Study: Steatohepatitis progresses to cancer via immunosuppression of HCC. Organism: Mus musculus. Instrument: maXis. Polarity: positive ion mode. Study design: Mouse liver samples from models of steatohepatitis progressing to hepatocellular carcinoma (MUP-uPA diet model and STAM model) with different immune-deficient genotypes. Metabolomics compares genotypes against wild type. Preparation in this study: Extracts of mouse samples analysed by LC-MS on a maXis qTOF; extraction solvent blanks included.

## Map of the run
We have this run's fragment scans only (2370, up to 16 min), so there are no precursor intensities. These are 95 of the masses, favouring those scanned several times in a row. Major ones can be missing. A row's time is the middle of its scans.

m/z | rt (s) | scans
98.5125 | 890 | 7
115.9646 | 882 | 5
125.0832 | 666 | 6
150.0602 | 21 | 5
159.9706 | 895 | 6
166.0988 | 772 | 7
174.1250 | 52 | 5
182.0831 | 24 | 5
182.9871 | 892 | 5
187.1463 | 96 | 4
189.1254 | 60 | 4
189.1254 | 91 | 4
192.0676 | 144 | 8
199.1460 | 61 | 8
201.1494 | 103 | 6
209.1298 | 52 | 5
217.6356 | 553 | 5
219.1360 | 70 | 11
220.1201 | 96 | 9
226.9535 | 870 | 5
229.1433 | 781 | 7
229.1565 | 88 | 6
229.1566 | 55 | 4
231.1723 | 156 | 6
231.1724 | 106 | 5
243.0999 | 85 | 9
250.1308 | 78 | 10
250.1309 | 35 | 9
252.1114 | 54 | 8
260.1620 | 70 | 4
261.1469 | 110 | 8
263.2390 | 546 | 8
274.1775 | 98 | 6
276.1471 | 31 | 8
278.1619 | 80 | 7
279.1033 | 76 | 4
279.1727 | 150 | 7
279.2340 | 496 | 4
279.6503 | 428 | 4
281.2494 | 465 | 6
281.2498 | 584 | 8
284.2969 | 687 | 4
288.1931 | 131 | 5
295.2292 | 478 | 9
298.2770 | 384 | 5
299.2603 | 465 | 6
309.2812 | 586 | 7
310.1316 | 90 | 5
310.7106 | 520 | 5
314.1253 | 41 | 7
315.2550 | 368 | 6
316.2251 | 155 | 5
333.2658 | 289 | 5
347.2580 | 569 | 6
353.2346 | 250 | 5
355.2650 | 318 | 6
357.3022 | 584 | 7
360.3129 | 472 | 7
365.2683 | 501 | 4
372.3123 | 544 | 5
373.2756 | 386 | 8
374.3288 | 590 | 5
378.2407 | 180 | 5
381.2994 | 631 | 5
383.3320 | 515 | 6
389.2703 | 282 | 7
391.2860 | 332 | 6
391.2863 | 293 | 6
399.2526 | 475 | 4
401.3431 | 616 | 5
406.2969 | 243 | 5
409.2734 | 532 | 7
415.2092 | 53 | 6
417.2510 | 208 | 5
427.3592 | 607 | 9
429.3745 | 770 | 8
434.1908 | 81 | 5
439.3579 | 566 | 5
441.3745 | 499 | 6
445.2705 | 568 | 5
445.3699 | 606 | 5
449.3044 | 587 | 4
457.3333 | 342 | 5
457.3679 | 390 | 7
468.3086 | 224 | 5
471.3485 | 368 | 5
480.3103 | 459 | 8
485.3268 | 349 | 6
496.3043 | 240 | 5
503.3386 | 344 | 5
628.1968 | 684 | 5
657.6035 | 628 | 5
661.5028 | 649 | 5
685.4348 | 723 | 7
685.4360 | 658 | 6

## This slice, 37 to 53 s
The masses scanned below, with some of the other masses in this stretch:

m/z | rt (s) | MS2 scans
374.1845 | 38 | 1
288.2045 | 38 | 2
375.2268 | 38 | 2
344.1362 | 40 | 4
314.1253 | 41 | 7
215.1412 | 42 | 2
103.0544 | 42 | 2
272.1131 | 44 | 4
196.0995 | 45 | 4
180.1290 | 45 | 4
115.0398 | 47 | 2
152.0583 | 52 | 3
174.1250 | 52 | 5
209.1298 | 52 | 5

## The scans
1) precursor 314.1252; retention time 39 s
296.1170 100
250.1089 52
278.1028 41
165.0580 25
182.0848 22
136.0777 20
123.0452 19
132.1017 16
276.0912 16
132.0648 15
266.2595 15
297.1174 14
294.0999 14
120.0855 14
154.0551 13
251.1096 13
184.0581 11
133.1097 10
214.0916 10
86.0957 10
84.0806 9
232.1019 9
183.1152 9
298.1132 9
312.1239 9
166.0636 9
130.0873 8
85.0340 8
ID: Tentative composition C14H20NO7+. A better scan would help confirm this.
Fragment ions:
  84.0806: C5H10N+
  86.0957: C5H12N+
  123.0452: C7H7O2+
  130.0873: C6H12NO2+
  132.0648: C5H10NO3+
  132.1017: C6H14NO2+
  136.0777: C8H10NO+
  214.0916: C6H16NO7+
  250.1089: C13H16NO4+
  278.1028: C14H16NO5+
  296.1170: C14H18NO6+

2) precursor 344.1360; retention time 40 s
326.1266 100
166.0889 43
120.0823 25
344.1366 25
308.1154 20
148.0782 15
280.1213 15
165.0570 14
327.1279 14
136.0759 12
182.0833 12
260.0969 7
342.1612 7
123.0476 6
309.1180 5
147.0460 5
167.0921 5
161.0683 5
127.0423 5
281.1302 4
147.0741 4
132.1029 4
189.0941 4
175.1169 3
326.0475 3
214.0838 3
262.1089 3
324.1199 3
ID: Likely formula C15H21NO8 ([M+H]+, ion C15H22NO8+). A better scan would help confirm this.
Possible structures for C15H21NO8 [M+H]+ (probability):
  N-(1-deoxy-fructopyranos-1-yl)-tyrosine betaine, O=C(O)C(Cc1ccc(O)cc1)NCC1(O)OCC(O)C(O)C1O, p=0.23
  N-Fructosyl tyrosine, O=C(O)C(Cc1ccc(O)cc1)NCC1(O)OC(CO)C(O)C1O, p=0.15
  something else, p=0.62
Fragment ions:
  120.0823: C8H10N+
  136.0759: C8H10NO+
  147.0460: C9H7O2+
  182.0833: C9H12NO3+
  280.1213: C14H18NO5+
  308.1154: C15H18NO6+
  326.1266: C15H20NO7+
  344.1366: C15H22NO8+ precursor

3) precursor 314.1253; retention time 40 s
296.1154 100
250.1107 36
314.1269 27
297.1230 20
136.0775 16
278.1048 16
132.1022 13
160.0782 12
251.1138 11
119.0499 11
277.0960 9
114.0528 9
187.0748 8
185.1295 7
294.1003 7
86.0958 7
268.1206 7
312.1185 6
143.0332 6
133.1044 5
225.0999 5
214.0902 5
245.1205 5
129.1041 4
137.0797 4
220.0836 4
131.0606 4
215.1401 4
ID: Tentative composition C15H16N5O3+.
Fragment ions:
  119.0499: C8H7O+
  131.0606: C8H7N2+
  136.0775: C8H10NO+
  220.0836: C9H10N5O2+
  225.0999: C9H13N4O3+
  250.1107: C14H12N5+
  268.1206: C14H14N5O+
  278.1048: C15H12N5O+
  296.1154: C15H14N5O2+
  314.1269: C15H16N5O3+ precursor

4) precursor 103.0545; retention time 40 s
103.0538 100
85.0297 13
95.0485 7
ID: The ion is C8H7+. A better scan would help confirm this.

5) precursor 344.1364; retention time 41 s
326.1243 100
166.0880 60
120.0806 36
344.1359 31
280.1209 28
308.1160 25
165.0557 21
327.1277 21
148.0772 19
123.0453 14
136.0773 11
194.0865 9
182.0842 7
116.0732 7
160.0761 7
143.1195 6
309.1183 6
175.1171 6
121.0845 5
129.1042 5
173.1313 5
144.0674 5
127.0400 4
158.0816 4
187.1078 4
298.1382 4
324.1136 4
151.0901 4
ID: The ion is C15H22NO8+. A better scan would help confirm this.
Fragment ions:
  120.0806: C8H10N+
  123.0453: C7H7O2+
  127.0400: C6H7O3+
  136.0773: C8H10NO+
  144.0674: C6H10NO3+
  148.0772: C9H10NO+
  158.0816: C7H12NO3+
  160.0761: C10H10NO+
  165.0557: C9H9O3+
  166.0880: C9H12NO2+
  280.1209: C14H18NO5+
  308.1160: C15H18NO6+
  326.1243: C15H20NO7+
  344.1359: C15H22NO8+ precursor

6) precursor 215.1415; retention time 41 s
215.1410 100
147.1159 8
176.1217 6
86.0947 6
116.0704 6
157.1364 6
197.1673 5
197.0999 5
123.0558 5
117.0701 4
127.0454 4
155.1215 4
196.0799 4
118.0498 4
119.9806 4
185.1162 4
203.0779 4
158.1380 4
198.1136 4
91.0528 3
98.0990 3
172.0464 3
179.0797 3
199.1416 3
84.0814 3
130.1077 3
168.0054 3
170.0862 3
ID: Tentative composition C10H19N2O3+. A better scan would help confirm this.

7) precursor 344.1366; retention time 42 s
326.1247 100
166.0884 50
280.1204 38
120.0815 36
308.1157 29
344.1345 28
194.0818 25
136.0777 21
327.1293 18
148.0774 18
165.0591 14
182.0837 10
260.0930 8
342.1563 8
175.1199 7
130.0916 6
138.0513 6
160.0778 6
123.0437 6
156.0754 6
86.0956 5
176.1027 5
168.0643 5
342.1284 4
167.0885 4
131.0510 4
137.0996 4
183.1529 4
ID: Likely formula C15H21NO8 ([M+H]+, ion C15H22NO8+). Class: Carboxylic acids and derivatives. A better scan would help confirm this.
Possible structures for C15H21NO8 [M+H]+ (probability):
  N-(1-deoxy-fructopyranos-1-yl)-tyrosine betaine, O=C(O)C(Cc1ccc(O)cc1)NCC1(O)OCC(O)C(O)C1O, p=0.23
  N-Fructosyl tyrosine, O=C(O)C(Cc1ccc(O)cc1)NCC1(O)OC(CO)C(O)C1O, p=0.15
  something else, p=0.62
Fragment ions:
  86.0956: C5H12N+
  120.0815: C8H10N+
  123.0437: C7H7O2+
  131.0510: C9H7O+
  136.0777: C8H10NO+
  148.0774: C9H10NO+
  160.0778: C10H10NO+
  166.0884: C9H12NO2+
  182.0837: C9H12NO3+
  194.0818: C10H12NO3+
  260.0930: C14H14NO4+
  280.1204: C14H18NO5+
  308.1157: C15H18NO6+
  326.1247: C15H20NO7+
  344.1345: C15H22NO8+ precursor

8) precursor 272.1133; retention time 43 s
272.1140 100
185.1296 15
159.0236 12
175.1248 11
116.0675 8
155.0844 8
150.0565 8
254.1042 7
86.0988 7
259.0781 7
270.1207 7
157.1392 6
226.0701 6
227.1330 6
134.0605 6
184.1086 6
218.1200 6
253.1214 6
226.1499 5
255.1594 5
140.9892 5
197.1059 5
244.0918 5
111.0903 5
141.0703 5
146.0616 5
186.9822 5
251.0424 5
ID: Tentative composition C10H19NNaO6+. Another ion of the same compound would help confirm this.

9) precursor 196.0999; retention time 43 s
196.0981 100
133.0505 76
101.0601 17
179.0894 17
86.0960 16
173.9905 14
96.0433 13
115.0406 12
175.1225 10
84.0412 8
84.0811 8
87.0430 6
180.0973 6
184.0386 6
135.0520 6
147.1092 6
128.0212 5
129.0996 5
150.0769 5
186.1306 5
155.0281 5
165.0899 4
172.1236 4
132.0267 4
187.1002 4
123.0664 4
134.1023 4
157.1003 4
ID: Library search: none. No formula scored well. Low-mass fragments fit 86.0960 C5H12N+.

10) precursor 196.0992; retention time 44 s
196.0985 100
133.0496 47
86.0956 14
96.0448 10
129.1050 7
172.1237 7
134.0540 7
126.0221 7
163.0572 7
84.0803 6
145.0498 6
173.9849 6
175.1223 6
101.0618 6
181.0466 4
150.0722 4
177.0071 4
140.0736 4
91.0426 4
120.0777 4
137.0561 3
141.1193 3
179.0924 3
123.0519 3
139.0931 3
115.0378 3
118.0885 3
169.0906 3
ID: Tentative composition C10H14NO3+. A better scan would help confirm this.

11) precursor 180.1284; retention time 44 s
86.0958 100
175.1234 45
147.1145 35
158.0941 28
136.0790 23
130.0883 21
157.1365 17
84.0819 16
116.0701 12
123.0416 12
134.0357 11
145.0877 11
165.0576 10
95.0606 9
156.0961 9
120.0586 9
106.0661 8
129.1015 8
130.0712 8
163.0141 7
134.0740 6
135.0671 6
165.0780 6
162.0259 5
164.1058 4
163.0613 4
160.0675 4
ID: Tentative composition C6H19N3OP+. A better scan would help confirm this.

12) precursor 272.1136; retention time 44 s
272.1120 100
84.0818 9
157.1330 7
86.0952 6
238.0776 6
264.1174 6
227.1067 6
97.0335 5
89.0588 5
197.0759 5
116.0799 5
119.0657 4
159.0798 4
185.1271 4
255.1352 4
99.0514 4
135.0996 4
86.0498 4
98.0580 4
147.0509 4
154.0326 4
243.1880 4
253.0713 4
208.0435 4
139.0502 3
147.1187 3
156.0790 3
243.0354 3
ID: Tentative composition C10H19NNaO6+. Another ion of the same compound would help confirm this.

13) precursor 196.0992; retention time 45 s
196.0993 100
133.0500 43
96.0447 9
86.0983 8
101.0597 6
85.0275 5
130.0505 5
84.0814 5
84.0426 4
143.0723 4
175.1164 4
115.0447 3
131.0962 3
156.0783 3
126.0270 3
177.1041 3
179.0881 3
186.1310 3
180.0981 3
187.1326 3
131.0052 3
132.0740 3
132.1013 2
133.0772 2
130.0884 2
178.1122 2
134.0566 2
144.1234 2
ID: Tentative composition C10H14NO3+. A better scan would help confirm this.

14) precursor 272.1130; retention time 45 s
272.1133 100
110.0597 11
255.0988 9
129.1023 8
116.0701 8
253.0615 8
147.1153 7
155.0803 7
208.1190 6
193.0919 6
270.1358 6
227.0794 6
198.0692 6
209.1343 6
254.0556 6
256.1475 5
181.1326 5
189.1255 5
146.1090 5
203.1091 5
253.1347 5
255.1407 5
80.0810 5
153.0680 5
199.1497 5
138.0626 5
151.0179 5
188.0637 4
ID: Tentative composition C12H18NO6+. Another ion of the same compound would help confirm this.

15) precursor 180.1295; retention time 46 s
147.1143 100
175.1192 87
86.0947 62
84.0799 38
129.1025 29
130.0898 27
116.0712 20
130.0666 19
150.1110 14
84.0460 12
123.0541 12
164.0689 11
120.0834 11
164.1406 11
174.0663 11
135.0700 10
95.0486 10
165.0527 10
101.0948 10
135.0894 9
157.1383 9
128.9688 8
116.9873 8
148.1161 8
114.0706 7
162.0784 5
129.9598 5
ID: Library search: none. No formula scored well.

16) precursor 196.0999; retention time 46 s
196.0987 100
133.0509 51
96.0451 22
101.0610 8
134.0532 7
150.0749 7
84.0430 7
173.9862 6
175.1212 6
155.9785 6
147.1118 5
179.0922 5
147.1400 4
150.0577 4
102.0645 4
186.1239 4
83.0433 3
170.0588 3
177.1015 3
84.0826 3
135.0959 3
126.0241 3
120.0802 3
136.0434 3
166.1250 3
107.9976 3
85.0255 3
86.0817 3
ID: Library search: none. No formula scored well. Low-mass fragments fit 84.0826 C5H10N+.

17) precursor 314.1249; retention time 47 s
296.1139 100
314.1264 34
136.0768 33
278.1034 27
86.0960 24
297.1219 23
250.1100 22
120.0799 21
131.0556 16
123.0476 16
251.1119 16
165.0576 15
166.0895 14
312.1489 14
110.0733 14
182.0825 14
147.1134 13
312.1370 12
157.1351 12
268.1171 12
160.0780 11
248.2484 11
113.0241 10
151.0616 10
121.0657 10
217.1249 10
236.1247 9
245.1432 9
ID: Tentative composition C14H20NO7+.
Fragment ions:
  86.0960: C5H12N+
  113.0241: C5H5O3+
  120.0799: C8H10N+
  121.0657: C8H9O+
  136.0768: C8H10NO+
  151.0616: C5H11O5+
  160.0780: C10H10NO+
  182.0825: C9H12NO3+
  250.1100: C13H16NO4+
  268.1171: C13H18NO5+
  278.1034: C14H16NO5+
  296.1139: C14H18NO6+
  314.1264: C14H20NO7+ precursor

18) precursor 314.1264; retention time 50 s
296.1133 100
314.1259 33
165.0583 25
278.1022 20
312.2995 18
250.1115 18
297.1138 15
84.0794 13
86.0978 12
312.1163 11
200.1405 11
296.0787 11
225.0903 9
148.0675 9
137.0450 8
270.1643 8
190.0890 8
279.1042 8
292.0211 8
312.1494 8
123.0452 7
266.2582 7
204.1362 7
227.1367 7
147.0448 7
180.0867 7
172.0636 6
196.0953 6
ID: Tentative composition C14H20NO7+. A better scan would help confirm this.
Fragment ions:
  86.0978: C5H12N+
  123.0452: C7H7O2+
  137.0450: C4H9O5+
  147.0448: C9H7O2+
  180.0867: C6H14NO5+
  278.1022: C14H16NO5+
  296.1133: C14H18NO6+
  314.1259: C14H20NO7+ precursor

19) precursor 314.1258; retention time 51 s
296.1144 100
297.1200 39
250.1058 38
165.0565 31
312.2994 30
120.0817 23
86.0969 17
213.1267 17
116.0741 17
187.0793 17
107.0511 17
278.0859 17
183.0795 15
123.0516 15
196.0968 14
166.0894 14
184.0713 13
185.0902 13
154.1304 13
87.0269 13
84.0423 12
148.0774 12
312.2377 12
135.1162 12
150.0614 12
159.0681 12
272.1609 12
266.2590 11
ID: Tentative composition C14H20NO7+. A better scan would help confirm this.
Fragment ions:
  86.0969: C5H12N+
  107.0511: C7H7O+
  120.0817: C8H10N+
  135.1162: C10H15+
  148.0774: C9H10NO+
  165.0565: C9H9O3+
  183.0795: C13H11O+
  196.0968: C10H14NO3+
  296.1144: C14H18NO6+

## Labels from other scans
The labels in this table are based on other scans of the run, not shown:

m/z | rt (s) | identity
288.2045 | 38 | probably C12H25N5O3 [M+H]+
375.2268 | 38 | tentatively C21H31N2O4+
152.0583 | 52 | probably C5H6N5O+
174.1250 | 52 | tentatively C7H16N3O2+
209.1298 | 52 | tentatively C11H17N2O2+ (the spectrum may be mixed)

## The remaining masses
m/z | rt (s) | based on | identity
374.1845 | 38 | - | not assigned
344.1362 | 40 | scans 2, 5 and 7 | probably C15H21NO8 [M+H]+
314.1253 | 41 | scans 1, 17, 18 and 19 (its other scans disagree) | tentatively C14H20NO7+
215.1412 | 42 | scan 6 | tentatively C10H19N2O3+
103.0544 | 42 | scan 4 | probably C8H7+
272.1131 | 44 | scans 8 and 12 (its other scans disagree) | tentatively C10H19NNaO6+
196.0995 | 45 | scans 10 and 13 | tentatively C10H14NO3+
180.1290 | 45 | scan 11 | tentatively C6H19N3OP+
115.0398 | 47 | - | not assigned